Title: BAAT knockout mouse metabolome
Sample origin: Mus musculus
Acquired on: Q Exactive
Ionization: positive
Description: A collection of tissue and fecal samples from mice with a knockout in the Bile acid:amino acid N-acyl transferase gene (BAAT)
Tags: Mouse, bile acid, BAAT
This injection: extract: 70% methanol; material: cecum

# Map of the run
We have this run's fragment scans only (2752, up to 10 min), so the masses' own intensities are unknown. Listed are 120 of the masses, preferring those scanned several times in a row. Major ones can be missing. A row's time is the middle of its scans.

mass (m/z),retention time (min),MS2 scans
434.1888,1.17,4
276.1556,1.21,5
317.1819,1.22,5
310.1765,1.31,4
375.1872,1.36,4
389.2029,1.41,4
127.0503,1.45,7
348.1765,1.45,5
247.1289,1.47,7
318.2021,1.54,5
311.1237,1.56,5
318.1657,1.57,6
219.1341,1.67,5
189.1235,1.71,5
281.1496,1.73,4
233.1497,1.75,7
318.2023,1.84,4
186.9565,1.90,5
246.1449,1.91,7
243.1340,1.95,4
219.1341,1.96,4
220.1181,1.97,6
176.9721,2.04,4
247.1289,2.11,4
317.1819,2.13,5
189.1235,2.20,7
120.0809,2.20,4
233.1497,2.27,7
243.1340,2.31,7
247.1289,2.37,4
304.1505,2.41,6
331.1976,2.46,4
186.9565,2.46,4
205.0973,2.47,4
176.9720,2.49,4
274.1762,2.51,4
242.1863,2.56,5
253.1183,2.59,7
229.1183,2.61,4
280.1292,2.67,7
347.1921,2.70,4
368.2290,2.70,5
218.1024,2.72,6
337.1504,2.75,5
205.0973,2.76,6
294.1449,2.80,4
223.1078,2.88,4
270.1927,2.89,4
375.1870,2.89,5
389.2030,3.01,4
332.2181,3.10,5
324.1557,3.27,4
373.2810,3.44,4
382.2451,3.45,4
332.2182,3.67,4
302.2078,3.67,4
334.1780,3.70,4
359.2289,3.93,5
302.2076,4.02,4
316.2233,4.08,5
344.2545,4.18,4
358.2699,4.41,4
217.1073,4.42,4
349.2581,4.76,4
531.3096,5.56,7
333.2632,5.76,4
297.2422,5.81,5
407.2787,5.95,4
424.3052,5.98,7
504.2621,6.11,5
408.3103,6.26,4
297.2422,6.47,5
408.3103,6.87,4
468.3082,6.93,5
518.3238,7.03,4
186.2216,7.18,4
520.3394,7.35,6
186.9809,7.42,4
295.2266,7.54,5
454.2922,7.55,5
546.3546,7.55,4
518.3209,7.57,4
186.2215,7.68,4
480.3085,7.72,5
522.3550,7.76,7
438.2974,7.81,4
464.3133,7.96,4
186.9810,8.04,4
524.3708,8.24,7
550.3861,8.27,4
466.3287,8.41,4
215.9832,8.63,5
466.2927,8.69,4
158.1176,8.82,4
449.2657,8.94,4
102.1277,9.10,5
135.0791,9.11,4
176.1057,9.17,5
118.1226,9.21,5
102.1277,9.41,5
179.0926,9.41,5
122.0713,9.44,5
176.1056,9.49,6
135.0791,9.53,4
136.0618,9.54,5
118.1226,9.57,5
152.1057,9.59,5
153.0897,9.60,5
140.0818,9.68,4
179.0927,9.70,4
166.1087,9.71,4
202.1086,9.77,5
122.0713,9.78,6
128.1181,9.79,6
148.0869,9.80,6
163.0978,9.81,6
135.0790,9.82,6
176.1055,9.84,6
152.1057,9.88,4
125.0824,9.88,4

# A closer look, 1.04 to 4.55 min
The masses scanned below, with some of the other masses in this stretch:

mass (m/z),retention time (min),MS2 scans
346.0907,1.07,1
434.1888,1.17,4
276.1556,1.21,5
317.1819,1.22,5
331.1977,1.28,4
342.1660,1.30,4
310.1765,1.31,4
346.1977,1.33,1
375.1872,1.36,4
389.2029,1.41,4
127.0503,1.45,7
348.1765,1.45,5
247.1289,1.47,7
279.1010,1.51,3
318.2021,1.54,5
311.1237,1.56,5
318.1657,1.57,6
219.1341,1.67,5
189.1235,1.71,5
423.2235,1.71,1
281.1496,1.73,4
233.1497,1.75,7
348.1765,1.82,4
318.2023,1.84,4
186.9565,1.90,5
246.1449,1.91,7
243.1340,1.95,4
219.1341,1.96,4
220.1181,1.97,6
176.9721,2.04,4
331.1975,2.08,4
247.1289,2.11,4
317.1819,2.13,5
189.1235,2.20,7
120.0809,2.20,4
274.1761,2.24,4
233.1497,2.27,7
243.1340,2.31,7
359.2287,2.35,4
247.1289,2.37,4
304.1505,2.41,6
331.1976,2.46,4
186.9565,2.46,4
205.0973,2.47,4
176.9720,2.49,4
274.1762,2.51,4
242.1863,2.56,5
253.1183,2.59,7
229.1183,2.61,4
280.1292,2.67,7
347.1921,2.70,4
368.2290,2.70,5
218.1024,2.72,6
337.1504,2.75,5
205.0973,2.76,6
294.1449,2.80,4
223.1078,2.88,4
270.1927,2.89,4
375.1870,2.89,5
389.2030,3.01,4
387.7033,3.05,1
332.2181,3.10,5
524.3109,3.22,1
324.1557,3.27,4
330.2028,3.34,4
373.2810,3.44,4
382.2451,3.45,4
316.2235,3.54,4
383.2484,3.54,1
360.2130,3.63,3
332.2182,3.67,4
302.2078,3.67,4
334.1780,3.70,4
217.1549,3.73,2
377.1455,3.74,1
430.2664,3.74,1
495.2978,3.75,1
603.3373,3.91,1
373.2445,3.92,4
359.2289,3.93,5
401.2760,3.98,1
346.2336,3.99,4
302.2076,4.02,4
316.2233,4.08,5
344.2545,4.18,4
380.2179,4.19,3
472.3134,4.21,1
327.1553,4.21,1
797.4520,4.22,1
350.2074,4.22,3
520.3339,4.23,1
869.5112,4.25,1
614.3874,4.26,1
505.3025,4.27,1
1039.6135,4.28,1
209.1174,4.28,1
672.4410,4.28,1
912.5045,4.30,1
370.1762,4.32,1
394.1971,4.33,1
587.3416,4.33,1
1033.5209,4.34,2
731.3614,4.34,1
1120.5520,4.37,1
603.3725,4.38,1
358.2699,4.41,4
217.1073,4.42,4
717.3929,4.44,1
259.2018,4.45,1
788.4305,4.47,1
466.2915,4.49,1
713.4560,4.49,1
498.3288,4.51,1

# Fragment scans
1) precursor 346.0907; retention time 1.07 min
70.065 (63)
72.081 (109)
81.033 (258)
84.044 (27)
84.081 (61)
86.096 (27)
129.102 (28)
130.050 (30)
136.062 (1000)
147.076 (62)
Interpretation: [M+H]+ of C11H16N5O6P; a weak lead is COP(=O)(O)OCC1OC(n2cnc3c(N)ncnc32)CC1O or something close to it. Likely class: Purine nucleotides.
Possible structures for C11H16N5O6P [M+H]+ (probability):
  COP(=O)(O)OCC1OC(n2cnc3c(N)ncnc32)CC1O: 0.14
  COC1CC(n2cnc3c(N)ncnc32)OC1COP(=O)(O)O: 0.13
  not listed: 0.73
Peak assignments:
  70.065 C4H8N+
  72.081 C4H10N+
  81.033 C5H5O+
  84.081 C5H10N+
  136.062 C5H6N5+
  147.076 C5H11N2O3+ (loss of C6H6N3O3P)

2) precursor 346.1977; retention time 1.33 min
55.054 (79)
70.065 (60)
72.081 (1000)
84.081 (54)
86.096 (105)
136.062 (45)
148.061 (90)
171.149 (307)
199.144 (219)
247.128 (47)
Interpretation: [M+H]+ of C15H27N3O6; a weak lead is Val-Val-Glu, CC(C)C(N)C(=O)NC(C(=O)NC(CCC(=O)O)C(=O)O)C(C)C or something close to it.
Possible structures for C15H27N3O6 [M+H]+ (probability):
  Val-Val-Glu, CC(C)C(N)C(=O)NC(C(=O)NC(CCC(=O)O)C(=O)O)C(C)C: 0.42
  Val-Glu-Val, CC(C)C(N)C(=O)NC(CCC(=O)O)C(=O)NC(C(=O)O)C(C)C: 0.03
  not listed: 0.55
Peak assignments:
  55.054 C4H7+
  70.065 C4H8N+
  72.081 C4H10N+
  84.081 C5H10N+
  86.096 C5H12N+
  148.061 C5H10NO4+ (loss of C10H18N2O2)
  171.149 C9H19N2O+ (loss of C6H9NO5)
  199.144 C10H19N2O2+ (loss of C5H9NO4)
  247.128 C10H19N2O5+ (loss of C5H9NO)

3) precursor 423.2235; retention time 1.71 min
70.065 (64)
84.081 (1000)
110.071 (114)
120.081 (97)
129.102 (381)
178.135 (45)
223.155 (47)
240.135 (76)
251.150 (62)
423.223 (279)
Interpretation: [M+H]+ of C20H30N4O6; a weak lead is glutamylphenylalanyllysine, NCCCCC(NC(=O)C(Cc1ccccc1)NC(=O)C(N)CCC(=O)O)C(=O)O or something close to it.
Possible structures for C20H30N4O6 [M+H]+ (probability):
  glutamylphenylalanyllysine, NCCCCC(NC(=O)C(Cc1ccccc1)NC(=O)C(N)CCC(=O)O)C(=O)O: 0.33
  Lys-Glu-Phe, NCCCCC(N)C(=O)NC(CCC(=O)O)C(=O)NC(Cc1ccccc1)C(=O)O: 0.07
  Glu-Lys-Phe, NCCCCC(NC(=O)C(N)CCC(=O)O)C(=O)NC(Cc1ccccc1)C(=O)O: 0.04
  not listed: 0.56
Peak assignments:
  70.065 C4H8N+
  84.081 C5H10N+
  110.071 C5H8N3+
  120.081 C8H10N+
  129.102 C6H13N2O+
  223.155 C11H19N4O+
  240.135 C11H18N3O3+ (loss of C9H13NO3)
  251.150 C12H19N4O2+ (loss of C8H12O4)
  423.223 precursor

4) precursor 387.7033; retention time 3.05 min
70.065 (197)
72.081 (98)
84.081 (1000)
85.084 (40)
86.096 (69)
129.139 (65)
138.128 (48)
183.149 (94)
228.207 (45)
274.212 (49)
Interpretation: Fragments with one fitting formula: 129.139 C7H17N2+, 86.096 C5H12N+, 84.081 C5H10N+, 72.081 C4H10N+, 70.065 C4H8N+. Often a marker: 84.081 (lysine or pipecolate immonium), 70.065 (proline immonium); isomers are possible. No formula scored well. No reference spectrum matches.

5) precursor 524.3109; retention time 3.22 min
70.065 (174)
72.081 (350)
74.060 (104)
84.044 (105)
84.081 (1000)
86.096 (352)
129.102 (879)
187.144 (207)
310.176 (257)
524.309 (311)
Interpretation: Fragments with one fitting formula: 129.102 C6H13N2O+, 86.096 C5H12N+, 84.081 C5H10N+, 84.044 C4H6NO+, 74.060 C3H8NO+, 72.081 C4H10N+, 70.065 C4H8N+. Often a marker: 86.096 (leucine or isoleucine immonium), 84.081 (lysine or pipecolate immonium), 70.065 (proline immonium); isomers are possible. Ranked ion formulas (unconfirmed): C30H42N3O5+ 0.27. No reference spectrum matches.

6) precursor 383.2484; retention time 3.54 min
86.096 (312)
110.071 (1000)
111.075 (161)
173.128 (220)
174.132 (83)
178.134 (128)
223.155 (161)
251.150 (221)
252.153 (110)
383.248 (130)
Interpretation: [M+H]+ of C18H31N5O4; a weak lead is CCC(C)C(NC(=O)C(Cc1cnc[nH]1)NC(=O)C(N)CC(C)C)C(=O)O or something close to it. Likely class: Polypeptides. The selected precursor is its M+1 isotope peak.

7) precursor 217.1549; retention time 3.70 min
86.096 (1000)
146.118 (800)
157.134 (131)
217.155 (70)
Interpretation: Ion C10H21N2O3+, likely [M+H]+ of C10H20N2O3; structure open. Likely class: Carboxylic acids and derivatives.
Peak assignments:
  86.096 C5H12N+ (loss of C5H9NO3)
  146.118 C7H16NO2+ (loss of C3H5NO)
  157.134 C8H17N2O+ (loss of C2H4O2)
  217.155 precursor

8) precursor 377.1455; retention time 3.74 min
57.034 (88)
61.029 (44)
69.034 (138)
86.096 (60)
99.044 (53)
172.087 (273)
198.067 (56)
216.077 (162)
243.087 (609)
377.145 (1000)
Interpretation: [M+H]+ of Riboflavin (C17H20N4O6); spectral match. Cc1cc2nc3c(=O)[nH]c(=O)nc-3n(CC(O)C(O)C(O)CO)c2cc1C. Class: Pteridines and derivatives.
Peak assignments:
  57.034 C3H5O+
  61.029 C2H5O2+
  69.034 C4H5O+
  99.044 C5H7O2+
  172.087 C10H10N3+
  198.067 C11H8N3O+ (loss of C6H13NO5)
  216.077 C11H10N3O2+ (loss of C6H11NO4)
  243.087 C12H11N4O2+ (loss of C5H10O4)
  377.145 precursor

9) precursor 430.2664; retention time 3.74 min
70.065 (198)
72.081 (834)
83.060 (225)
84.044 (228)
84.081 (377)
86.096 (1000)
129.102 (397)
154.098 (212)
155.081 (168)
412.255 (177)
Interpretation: Ion C19H36N5O6+, likely [M+H]+ of C19H35N5O6; structure open.
Peak assignments:
  70.065 C4H8N+
  72.081 C4H10N+
  83.060 C4H7N2+
  84.044 C4H6NO+
  84.081 C5H10N+
  86.096 C5H12N+
  129.102 C6H13N2O+
  154.098 C7H12N3O+
  155.081 C7H11N2O2+
  412.255 C19H34N5O5+ (loss of H2O)

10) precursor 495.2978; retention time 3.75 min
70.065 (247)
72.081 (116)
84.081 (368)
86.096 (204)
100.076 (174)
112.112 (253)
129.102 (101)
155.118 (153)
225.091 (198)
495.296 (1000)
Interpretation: Ion C28H39N4O4+, likely [M+H]+ of C28H38N4O4; structure open.
Possible structures for C28H38N4O4 [M+H]+ (probability):
  O=C1CC2NCCCNCCCCN(CCCN1)C(=O)CCc1ccc(O)c(c1)Oc1ccc2cc1 (in silico): 0.17
  not listed: 0.83
Peak assignments:
  70.065 C4H8N+
  72.081 C4H10N+
  84.081 C5H10N+
  86.096 C5H12N+
  100.076 C5H10NO+
  112.112 C7H14N+
  129.102 C6H13N2O+
  155.118 C8H15N2O+
  225.091 C15H13O2+
  495.296 precursor

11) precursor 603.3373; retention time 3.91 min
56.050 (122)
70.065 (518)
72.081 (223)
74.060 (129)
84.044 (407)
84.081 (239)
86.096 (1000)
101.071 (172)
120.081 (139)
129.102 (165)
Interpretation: Best ion formula, uncertain: C26H47N6O10+. This ion alone may not settle the call.
Peak assignments:
  56.050 C3H6N+
  70.065 C4H8N+
  72.081 C4H10N+
  74.060 C3H8NO+
  84.044 C4H6NO+
  84.081 C5H10N+
  86.096 C5H12N+
  101.071 C4H9N2O+
  120.081 C8H10N+
  129.102 C6H13N2O+

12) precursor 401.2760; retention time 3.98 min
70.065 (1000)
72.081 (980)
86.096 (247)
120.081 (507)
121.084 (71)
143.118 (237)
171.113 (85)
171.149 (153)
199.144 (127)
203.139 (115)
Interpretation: Ion C19H37N4O5+, likely [M+H]+ of C19H36N4O5; structure open. A better scan would help confirm this.
Possible structures for C19H36N4O5 [M+H]+ (probability):
  CCC(C)C(NC(=O)C(NC(=O)C(N)C(C)C)C(C)C)C(=O)NC(C)C(=O)O: 0.12
  CCC(C)C(NC(=O)C(C)NC(=O)C(NC(=O)C(N)C(C)C)C(C)C)C(=O)O (in silico): 0.06
  CC(C)CC(NC(=O)C(C)NC(=O)C(NC(=O)C(N)C(C)C)C(C)C)C(=O)O (in silico): 0.04
  not listed: 0.78
Peak assignments:
  70.065 C4H8N+
  72.081 C4H10N+
  86.096 C5H12N+
  120.081 C8H10N+
  143.118 C7H15N2O+
  171.113 C8H15N2O2+
  171.149 C9H19N2O+
  199.144 C10H19N2O2+
  203.139 C9H19N2O3+ (loss of C10H18N2O2)

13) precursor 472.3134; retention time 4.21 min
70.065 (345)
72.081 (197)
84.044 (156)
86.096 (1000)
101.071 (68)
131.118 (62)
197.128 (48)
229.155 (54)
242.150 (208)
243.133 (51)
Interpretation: Ion C22H42N5O6+, likely [M+H]+ of C22H41N5O6; structure open.
Peak assignments:
  70.065 C4H8N+
  72.081 C4H10N+
  84.044 C4H6NO+
  86.096 C5H12N+
  101.071 C4H9N2O+
  131.118 C6H15N2O+
  197.128 C10H17N2O2+
  229.155 C11H21N2O3+
  242.150 C11H20N3O3+
  243.133 C11H19N2O4+

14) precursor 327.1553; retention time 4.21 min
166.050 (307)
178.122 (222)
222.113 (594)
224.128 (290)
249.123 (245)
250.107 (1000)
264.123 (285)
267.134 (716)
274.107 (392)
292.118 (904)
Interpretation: Ion C15H23N2O6+, likely [M+H]+ of C15H22N2O6; structure open.
Peak assignments:
  166.050 C8H8NO3+ (loss of C7H15NO3)
  178.122 C11H16NO+ (loss of C4H7NO5)
  222.113 C12H16NO3+ (loss of C3H7NO3)
  224.128 C12H18NO3+ (loss of C3H5NO3)
  249.123 C13H17N2O3+ (loss of C2H6O3)
  250.107 C13H16NO4+ (loss of C2H7NO2)
  264.123 C14H18NO4+ (loss of CH5NO2)
  267.134 C13H19N2O4+ (loss of C2H4O2)
  274.107 C15H16NO4+ (loss of 2 H2O + NH3)
  292.118 C15H18NO5+ (loss of H2O + NH3)

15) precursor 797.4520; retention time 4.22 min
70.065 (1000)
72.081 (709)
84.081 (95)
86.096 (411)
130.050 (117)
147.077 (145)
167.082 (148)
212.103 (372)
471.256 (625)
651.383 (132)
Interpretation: Ion C35H61N10O11+, likely [M+H]+ of C35H60N10O11; structure open. Likely class: Polypeptides.
Peak assignments:
  70.065 C4H8N+
  72.081 C4H10N+
  84.081 C5H10N+
  86.096 C5H12N+
  130.050 C5H8NO3+
  147.077 C5H11N2O3+
  167.082 C8H11N2O2+
  212.103 C9H14N3O3+

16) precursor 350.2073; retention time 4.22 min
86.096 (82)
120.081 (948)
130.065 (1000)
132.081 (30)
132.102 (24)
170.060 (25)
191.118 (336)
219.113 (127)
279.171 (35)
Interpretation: [M+H]+ of C18H27N3O4; a weak lead is Ala-Phe-Ile, CCC(C)C(NC(=O)C(Cc1ccccc1)NC(=O)C(C)N)C(=O)O or something close to it.
Peak assignments:
  86.096 C5H12N+
  120.081 C8H10N+
  130.065 C9H8N+
  191.118 C11H15N2O+ (loss of C7H13NO3)
  219.113 C12H15N2O2+ (loss of C6H13NO2)

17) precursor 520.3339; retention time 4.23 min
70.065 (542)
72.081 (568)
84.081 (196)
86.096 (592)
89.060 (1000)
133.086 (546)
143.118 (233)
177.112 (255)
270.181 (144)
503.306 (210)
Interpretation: Best ion formula, uncertain: C22H50NO12+. Likely class: Organooxygen compounds. A better scan would help confirm this.
Peak assignments:
  89.060 C4H9O2+
  133.086 C6H13O3+
  177.112 C8H17O4+
  503.306 C22H47O12+ (loss of NH3)

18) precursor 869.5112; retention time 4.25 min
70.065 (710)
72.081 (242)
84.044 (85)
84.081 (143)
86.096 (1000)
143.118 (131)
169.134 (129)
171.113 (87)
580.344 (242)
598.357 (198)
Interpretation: Best ion formula, uncertain: C44H69N8O10+. This ion alone may not settle the call.
Peak assignments:
  70.065 C4H8N+
  72.081 C4H10N+
  84.044 C4H6NO+
  84.081 C5H10N+
  86.096 C5H12N+
  143.118 C7H15N2O+
  169.134 C9H17N2O+
  171.113 C8H15N2O2+
  580.344 C27H46N7O7+

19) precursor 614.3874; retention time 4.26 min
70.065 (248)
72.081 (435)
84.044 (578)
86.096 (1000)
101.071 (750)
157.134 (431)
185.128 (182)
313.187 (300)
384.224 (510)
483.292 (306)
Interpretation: [M+H]+ of C28H51N7O8; a weak lead is CCC(C)C(NC(=O)C(NC(=O)C(C)NC(=O)C(C)N)C(C)C)C(=O)NC(CCC(N)=O)C(=O)NC(CC(C)C)C(=O)O or something close to it. Likely class: Carboxylic acids and derivatives.
Peak assignments:
  70.065 C4H8N+
  72.081 C4H10N+
  84.044 C4H6NO+
  86.096 C5H12N+
  101.071 C4H9N2O+
  157.134 C8H17N2O+
  185.128 C9H17N2O2+
  384.224 C17H30N5O5+
  483.292 C22H39N6O6+ (loss of C6H13NO2)

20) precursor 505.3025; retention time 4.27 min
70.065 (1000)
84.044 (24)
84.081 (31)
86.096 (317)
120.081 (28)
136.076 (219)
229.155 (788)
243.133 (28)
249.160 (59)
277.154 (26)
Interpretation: [M+H]+ of C26H40N4O6; a weak lead is CCC(C)C(NC(=O)C1CCCN1C(=O)C(NC(=O)C(N)Cc1ccc(O)cc1)C(C)CC)C(=O)O or something close to it.
Peak assignments:
  70.065 C4H8N+
  86.096 C5H12N+
  136.076 C8H10NO+
  229.155 C11H21N2O3+
  249.160 C14H21N2O2+

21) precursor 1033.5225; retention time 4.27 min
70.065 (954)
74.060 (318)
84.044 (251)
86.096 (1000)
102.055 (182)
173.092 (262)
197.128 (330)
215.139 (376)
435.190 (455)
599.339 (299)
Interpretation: Ion C47H73N10O16+, likely [M+H]+ of C47H72N10O16; structure open. A better scan would help confirm this.
Peak assignments:
  70.065 C4H8N+
  74.060 C3H8NO+
  84.044 C4H6NO+
  86.096 C5H12N+
  102.055 C4H8NO2+
  173.092 C7H13N2O3+
  197.128 C10H17N2O2+
  215.139 C10H19N2O3+

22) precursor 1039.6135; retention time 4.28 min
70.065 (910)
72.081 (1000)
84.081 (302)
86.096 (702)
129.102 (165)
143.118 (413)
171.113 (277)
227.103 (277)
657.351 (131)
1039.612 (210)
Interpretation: Best ion formula, uncertain: C47H83N12O14+.
Peak assignments:
  70.065 C4H8N+
  72.081 C4H10N+
  84.081 C5H10N+
  86.096 C5H12N+
  129.102 C6H13N2O+
  143.118 C7H15N2O+
  171.113 C8H15N2O2+
  227.103 C10H15N2O4+
  1039.612 precursor

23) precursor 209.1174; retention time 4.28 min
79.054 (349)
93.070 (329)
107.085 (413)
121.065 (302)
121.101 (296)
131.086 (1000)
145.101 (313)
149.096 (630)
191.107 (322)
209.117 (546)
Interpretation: [M+H-H2O]+ of C12H18O4; a weak lead is 12-hydroxyjasmonic acid, O=C(O)CC1CCC(=O)C1CC=CCCO or something close to it.
Possible structures for C12H18O4 [M+H-H2O]+ (probability):
  12-hydroxyjasmonic acid, O=C(O)CC1CCC(=O)C1CC=CCCO: 0.23
  4'-hydroxyjasmonic acid, CC(O)C=CCC1C(=O)CCC1CC(=O)O: 0.06
  not listed: 0.71
Peak assignments:
  79.054 C6H7+ (loss of C6H10O3)
  93.070 C7H9+ (loss of C5H8O3)
  107.085 C8H11+ (loss of C4H6O3)
  121.065 C8H9O+ (loss of C4H8O2)
  121.101 C9H13+ (loss of C3H4O3)
  131.086 C10H11+ (loss of C2H6O3)
  145.101 C11H13+ (loss of CH2O2 + H2O)
  149.096 C10H13O+ (loss of C2H4O2)
  191.107 C12H15O2+ (loss of H2O)
  209.117 precursor

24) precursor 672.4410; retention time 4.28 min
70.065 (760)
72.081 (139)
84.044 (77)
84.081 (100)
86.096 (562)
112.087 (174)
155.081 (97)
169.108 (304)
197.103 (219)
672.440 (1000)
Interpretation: Ion C30H58N9O8+, likely [M+H]+ of C30H57N9O8; structure open. A better scan would help confirm this.
Peak assignments:
  70.065 C4H8N+
  72.081 C4H10N+
  84.044 C4H6NO+
  84.081 C5H10N+
  86.096 C5H12N+
  112.087 C5H10N3+
  155.081 C7H11N2O2+
  169.108 C7H13N4O+
  197.103 C8H13N4O2+
  672.440 precursor

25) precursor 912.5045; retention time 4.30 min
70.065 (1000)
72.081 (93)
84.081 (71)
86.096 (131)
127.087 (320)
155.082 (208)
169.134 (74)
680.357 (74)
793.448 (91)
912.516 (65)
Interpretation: Fragments with one fitting formula: 169.134 C9H17N2O+, 155.082 C7H11N2O2+, 127.087 C6H11N2O+, 86.096 C5H12N+, 84.081 C5H10N+, 72.081 C4H10N+, 70.065 C4H8N+. Often a marker: 70.065 (proline immonium); isomers are possible. No formula scored well. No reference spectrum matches.

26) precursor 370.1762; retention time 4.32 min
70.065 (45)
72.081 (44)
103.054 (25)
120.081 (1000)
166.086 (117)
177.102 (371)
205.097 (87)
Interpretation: [M+H]+ of C20H23N3O4; a weak lead is Gly-Phe-Phe, NCC(=O)NC(Cc1ccccc1)C(=O)NC(Cc1ccccc1)C(=O)O or something close to it.
Peak assignments:
  70.065 C4H8N+
  72.081 C4H10N+
  120.081 C8H10N+
  166.086 C9H12NO2+
  177.102 C10H13N2O+ (loss of C10H11NO3)
  205.097 C11H13N2O2+ (loss of C9H11NO2)

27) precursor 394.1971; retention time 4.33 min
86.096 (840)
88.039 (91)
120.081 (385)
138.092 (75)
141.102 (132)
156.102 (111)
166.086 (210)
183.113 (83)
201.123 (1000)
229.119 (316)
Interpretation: [M+H]+ of C19H27N3O6; a weak lead is Asp-Ile-Phe, CCC(C)C(NC(=O)C(N)CC(=O)O)C(=O)NC(Cc1ccccc1)C(=O)O or something close to it. Likely class: Polypeptides.
Peak assignments:
  86.096 C5H12N+
  88.039 C3H6NO2+
  120.081 C8H10N+
  138.092 C8H12NO+
  141.102 C7H13N2O+
  156.102 C8H14NO2+
  166.086 C9H12NO2+
  183.113 C9H15N2O2+
  201.123 C9H17N2O3+ (loss of C10H11NO3)
  229.119 C10H17N2O4+ (loss of C9H11NO2)

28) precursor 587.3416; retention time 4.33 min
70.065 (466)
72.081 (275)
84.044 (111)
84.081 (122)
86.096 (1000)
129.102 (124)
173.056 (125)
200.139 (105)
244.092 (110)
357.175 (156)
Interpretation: Best ion formula, uncertain: C26H47N6O9+.
Peak assignments:
  70.065 C4H8N+
  72.081 C4H10N+
  84.044 C4H6NO+
  84.081 C5H10N+
  86.096 C5H12N+
  129.102 C6H13N2O+
  173.056 C6H9N2O4+
  200.139 C9H18N3O2+
  244.092 C9H14N3O5+

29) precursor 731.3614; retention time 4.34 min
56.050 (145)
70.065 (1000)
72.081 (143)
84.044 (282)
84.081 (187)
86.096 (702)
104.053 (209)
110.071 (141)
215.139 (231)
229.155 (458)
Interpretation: Best ion formula, uncertain: C32H55N6O11S+. This ion alone may not settle the call.
Peak assignments:
  56.050 C3H6N+
  70.065 C4H8N+
  72.081 C4H10N+
  84.044 C4H6NO+
  84.081 C5H10N+
  86.096 C5H12N+
  104.053 C4H10NS+
  110.071 C5H8N3+
  215.139 C10H19N2O3+
  229.155 C11H21N2O3+

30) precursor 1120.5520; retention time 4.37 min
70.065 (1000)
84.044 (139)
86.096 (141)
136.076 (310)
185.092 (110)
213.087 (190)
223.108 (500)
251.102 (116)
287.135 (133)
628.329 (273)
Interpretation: Fragments with one fitting formula: 136.076 C8H10NO+, 86.096 C5H12N+, 84.044 C4H6NO+, 70.065 C4H8N+. Often a marker: 136.076 (tyrosine immonium), 70.065 (proline immonium); isomers are possible. No formula scored well. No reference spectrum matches.

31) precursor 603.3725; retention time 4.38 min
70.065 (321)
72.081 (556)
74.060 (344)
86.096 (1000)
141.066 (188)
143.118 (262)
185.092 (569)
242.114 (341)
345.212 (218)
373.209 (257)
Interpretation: Best ion formula, uncertain: C27H51N6O9+.
Peak assignments:
  70.065 C4H8N+
  72.081 C4H10N+
  74.060 C3H8NO+
  86.096 C5H12N+
  141.066 C6H9N2O2+
  143.118 C7H15N2O+
  185.092 C8H13N2O3+
  242.114 C10H16N3O4+
  373.209 C16H29N4O6+

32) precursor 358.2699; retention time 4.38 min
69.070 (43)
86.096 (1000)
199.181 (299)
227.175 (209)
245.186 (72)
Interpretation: Ion C18H36N3O4+, likely [M+H]+ of C18H35N3O4; structure open.
Possible structures for C18H35N3O4 [M+H]+ (probability):
  Leu-leu-leu, CC(C)CC(N)C(=O)NC(CC(C)C)C(=O)NC(CC(C)C)C(=O)O: 0.15
  Ile-Ile-Ile, CCC(C)C(N)C(=O)NC(C(=O)NC(C(=O)O)C(C)CC)C(C)CC: 0.04
  not listed: 0.81
Peak assignments:
  69.070 C5H9+
  86.096 C5H12N+
  199.181 C11H23N2O+ (loss of C7H13NO3)
  227.175 C12H23N2O2+ (loss of C6H13NO2)
  245.186 C12H25N2O3+ (loss of C6H11NO)

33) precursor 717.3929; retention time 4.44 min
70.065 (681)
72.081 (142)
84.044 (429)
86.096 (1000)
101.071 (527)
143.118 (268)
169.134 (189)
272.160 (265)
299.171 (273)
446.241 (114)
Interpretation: Ion C34H53N8O9+, likely [M+H]+ of C34H52N8O9; structure open.
Peak assignments:
  70.065 C4H8N+
  72.081 C4H10N+
  84.044 C4H6NO+
  86.096 C5H12N+
  101.071 C4H9N2O+
  143.118 C7H15N2O+
  169.134 C9H17N2O+
  272.160 C12H22N3O4+
  299.171 C13H23N4O4+

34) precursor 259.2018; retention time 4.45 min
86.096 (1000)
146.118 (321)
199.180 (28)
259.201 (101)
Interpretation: [M+H]+ of C13H26N2O3; a weak lead is Leu-leu-ome, COC(=O)C(CC(C)C)NC(=O)C(N)CC(C)C or something close to it. Likely class: Carboxylic acids and derivatives.
Peak assignments:
  86.096 C5H12N+ (loss of C8H15NO3)
  146.118 C7H16NO2+ (loss of C6H11NO)
  259.201 precursor

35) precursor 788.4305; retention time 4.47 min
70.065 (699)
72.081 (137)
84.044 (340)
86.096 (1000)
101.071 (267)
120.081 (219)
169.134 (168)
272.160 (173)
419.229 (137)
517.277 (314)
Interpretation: Ion C37H58N9O10+, likely [M+H]+ of C37H57N9O10; structure open. Likely class: Polypeptides.
Peak assignments:
  70.065 C4H8N+
  72.081 C4H10N+
  84.044 C4H6NO+
  86.096 C5H12N+
  101.071 C4H9N2O+
  120.081 C8H10N+
  169.134 C9H17N2O+
  272.160 C12H22N3O4+

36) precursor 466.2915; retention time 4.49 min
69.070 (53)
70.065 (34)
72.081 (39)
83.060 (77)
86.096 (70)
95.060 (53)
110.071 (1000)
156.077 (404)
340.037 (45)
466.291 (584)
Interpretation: Best ion formula, uncertain: C24H40N3O6+. Likely class: Carboxylic acids and derivatives.
Peak assignments:
  69.070 C5H9+
  83.060 C4H7N2+
  86.096 C5H12N+
  95.060 C5H7N2+
  110.071 C5H8N3+
  156.077 C6H10N3O2+
  466.291 precursor

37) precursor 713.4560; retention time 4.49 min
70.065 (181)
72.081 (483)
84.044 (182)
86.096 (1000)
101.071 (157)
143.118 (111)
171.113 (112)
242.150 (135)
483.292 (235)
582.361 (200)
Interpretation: Best ion formula, uncertain: C33H61N8O9+.
Peak assignments:
  70.065 C4H8N+
  72.081 C4H10N+
  84.044 C4H6NO+
  86.096 C5H12N+
  101.071 C4H9N2O+
  143.118 C7H15N2O+
  171.113 C8H15N2O2+
  242.150 C11H20N3O3+
  483.292 C22H39N6O6+

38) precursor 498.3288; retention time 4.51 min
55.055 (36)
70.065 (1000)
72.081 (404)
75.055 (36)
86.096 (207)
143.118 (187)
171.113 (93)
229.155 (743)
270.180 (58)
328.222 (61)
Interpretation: [M+H]+ of C24H43N5O6; a weak lead is CCC(C)C(N)C(=O)NC(C(=O)N1CCCC1C(=O)NC(C(=O)NC(C)C(=O)O)C(C)C)C(C)C or something close to it. Likely class: Polypeptides.
Peak assignments:
  70.065 C4H8N+
  72.081 C4H10N+
  86.096 C5H12N+
  143.118 C7H15N2O+
  171.113 C8H15N2O2+
  229.155 C11H21N2O3+
  328.222 C16H30N3O4+ (loss of C8H14N2O2)

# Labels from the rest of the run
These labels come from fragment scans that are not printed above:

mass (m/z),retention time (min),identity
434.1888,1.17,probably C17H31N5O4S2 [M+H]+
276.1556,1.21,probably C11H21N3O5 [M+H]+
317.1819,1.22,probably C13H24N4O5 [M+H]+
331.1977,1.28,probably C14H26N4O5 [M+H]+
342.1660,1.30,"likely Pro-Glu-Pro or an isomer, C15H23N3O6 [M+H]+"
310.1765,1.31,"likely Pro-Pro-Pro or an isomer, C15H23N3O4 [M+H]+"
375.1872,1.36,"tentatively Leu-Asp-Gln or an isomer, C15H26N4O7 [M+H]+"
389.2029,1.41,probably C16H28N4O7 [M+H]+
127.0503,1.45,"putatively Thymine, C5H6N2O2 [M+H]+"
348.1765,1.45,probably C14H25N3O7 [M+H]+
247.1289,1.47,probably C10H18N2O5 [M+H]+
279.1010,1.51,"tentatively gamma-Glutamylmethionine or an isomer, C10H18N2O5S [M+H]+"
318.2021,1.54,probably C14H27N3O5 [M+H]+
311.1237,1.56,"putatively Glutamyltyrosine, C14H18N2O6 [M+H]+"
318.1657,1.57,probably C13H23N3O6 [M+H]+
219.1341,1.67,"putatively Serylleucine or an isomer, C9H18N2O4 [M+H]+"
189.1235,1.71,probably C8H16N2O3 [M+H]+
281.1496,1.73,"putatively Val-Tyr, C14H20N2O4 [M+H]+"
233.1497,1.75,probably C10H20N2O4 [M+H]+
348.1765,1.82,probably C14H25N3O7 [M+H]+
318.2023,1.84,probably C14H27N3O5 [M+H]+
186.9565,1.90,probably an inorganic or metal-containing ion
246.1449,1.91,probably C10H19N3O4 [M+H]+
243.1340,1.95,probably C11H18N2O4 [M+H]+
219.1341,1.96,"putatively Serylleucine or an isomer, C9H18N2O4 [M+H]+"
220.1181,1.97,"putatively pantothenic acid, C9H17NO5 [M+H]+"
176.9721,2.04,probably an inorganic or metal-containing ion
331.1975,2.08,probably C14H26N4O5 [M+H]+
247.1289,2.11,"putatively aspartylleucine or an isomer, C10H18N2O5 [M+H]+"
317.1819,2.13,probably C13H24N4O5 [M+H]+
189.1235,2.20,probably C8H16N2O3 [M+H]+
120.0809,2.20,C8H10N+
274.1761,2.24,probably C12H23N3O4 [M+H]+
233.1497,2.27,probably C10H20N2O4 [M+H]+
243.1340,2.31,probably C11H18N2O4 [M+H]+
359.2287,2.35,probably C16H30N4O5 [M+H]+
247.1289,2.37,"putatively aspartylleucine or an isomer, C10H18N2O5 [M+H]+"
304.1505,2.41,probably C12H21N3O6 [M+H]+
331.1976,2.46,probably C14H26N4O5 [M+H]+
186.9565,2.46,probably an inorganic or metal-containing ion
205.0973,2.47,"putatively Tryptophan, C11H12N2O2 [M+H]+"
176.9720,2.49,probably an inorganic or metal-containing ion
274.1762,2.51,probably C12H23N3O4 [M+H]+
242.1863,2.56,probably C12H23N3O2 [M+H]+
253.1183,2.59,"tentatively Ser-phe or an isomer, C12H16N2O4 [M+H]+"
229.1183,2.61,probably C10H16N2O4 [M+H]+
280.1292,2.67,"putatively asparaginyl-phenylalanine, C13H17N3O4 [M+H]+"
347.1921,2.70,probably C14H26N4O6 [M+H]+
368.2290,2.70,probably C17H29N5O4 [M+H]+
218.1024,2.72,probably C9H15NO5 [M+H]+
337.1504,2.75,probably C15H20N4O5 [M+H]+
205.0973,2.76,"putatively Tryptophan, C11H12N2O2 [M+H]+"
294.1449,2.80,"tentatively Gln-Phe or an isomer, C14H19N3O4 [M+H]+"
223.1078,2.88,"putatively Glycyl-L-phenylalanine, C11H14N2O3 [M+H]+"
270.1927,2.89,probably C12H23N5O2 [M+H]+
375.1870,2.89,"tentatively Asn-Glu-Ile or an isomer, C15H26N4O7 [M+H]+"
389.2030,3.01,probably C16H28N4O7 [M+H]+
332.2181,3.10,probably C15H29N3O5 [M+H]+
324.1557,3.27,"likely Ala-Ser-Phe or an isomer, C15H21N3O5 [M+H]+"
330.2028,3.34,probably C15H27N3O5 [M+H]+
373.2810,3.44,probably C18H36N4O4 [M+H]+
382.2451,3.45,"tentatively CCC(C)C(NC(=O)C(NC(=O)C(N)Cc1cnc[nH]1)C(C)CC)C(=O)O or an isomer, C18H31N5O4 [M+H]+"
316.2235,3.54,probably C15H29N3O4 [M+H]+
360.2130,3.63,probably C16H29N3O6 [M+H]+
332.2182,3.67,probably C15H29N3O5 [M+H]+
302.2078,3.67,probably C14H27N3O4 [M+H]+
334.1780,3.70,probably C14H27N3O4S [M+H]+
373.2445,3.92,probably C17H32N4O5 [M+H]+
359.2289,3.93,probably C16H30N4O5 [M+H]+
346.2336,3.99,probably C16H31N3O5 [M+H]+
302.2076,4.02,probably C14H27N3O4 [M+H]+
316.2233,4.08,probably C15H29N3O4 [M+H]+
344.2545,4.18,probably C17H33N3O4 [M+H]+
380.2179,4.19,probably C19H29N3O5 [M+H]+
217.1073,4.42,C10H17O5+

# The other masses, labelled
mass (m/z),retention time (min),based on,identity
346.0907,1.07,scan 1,"tentatively COP(=O)(O)OCC1OC(n2cnc3c(N)ncnc32)CC1O or an isomer, C11H16N5O6P [M+H]+"
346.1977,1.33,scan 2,"tentatively Val-Val-Glu or an isomer, C15H27N3O6 [M+H]+"
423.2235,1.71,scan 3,"tentatively glutamylphenylalanyllysine or an isomer, C20H30N4O6 [M+H]+"
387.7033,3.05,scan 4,not assigned
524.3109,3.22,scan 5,not assigned
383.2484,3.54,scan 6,perhaps an isotope peak of C18H32N5O4+
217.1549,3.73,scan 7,probably C10H20N2O3 [M+H]+
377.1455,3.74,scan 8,"putatively Riboflavin, C17H20N4O6 [M+H]+"
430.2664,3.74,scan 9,probably C19H35N5O6 [M+H]+
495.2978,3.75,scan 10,probably C28H38N4O4 [M+H]+
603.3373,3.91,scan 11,tentatively C26H47N6O10+
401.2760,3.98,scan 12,probably C19H36N4O5 [M+H]+
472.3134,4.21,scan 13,probably C22H41N5O6 [M+H]+
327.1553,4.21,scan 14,probably C15H22N2O6 [M+H]+
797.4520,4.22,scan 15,probably C35H60N10O11 [M+H]+
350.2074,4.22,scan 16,"tentatively Ala-Phe-Ile or an isomer, C18H27N3O4 [M+H]+"
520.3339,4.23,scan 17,tentatively C22H50NO12+
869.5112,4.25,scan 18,tentatively C44H69N8O10+
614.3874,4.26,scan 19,"tentatively CCC(C)C(NC(=O)C(NC(=O)C(C)NC(=O)C(C)N)C(C)C)C(=O)NC(CCC(N)=O)C(=O)NC(CC(C)C)C(=O)O or an isomer, C28H51N7O8 [M+H]+"
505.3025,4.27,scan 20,"tentatively CCC(C)C(NC(=O)C1CCCN1C(=O)C(NC(=O)C(N)Cc1ccc(O)cc1)C(C)CC)C(=O)O or an isomer, C26H40N4O6 [M+H]+"
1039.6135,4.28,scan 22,tentatively C47H83N12O14+
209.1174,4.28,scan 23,"tentatively 12-hydroxyjasmonic acid or an isomer, C12H18O4 [M+H-H2O]+"
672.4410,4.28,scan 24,probably C30H57N9O8 [M+H]+
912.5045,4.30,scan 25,not assigned
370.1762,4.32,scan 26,"tentatively Gly-Phe-Phe or an isomer, C20H23N3O4 [M+H]+"
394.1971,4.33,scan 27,"tentatively Asp-Ile-Phe or an isomer, C19H27N3O6 [M+H]+"
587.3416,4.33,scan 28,tentatively C26H47N6O9+
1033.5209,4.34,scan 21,probably C47H72N10O16 [M+H]+
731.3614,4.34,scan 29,tentatively C32H55N6O11S+
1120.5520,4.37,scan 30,not assigned
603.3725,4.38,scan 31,tentatively C27H51N6O9+
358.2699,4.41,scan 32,probably C18H35N3O4 [M+H]+
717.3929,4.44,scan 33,probably C34H52N8O9 [M+H]+
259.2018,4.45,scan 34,"tentatively Leu-leu-ome or an isomer, C13H26N2O3 [M+H]+"
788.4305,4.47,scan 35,probably C37H57N9O10 [M+H]+
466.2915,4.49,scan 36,tentatively C24H40N3O6+
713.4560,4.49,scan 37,tentatively C33H61N8O9+
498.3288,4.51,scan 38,"tentatively CCC(C)C(N)C(=O)NC(C(=O)N1CCCC1C(=O)NC(C(=O)NC(C)C(=O)O)C(C)C)C(C)C or an isomer, C24H43N5O6 [M+H]+"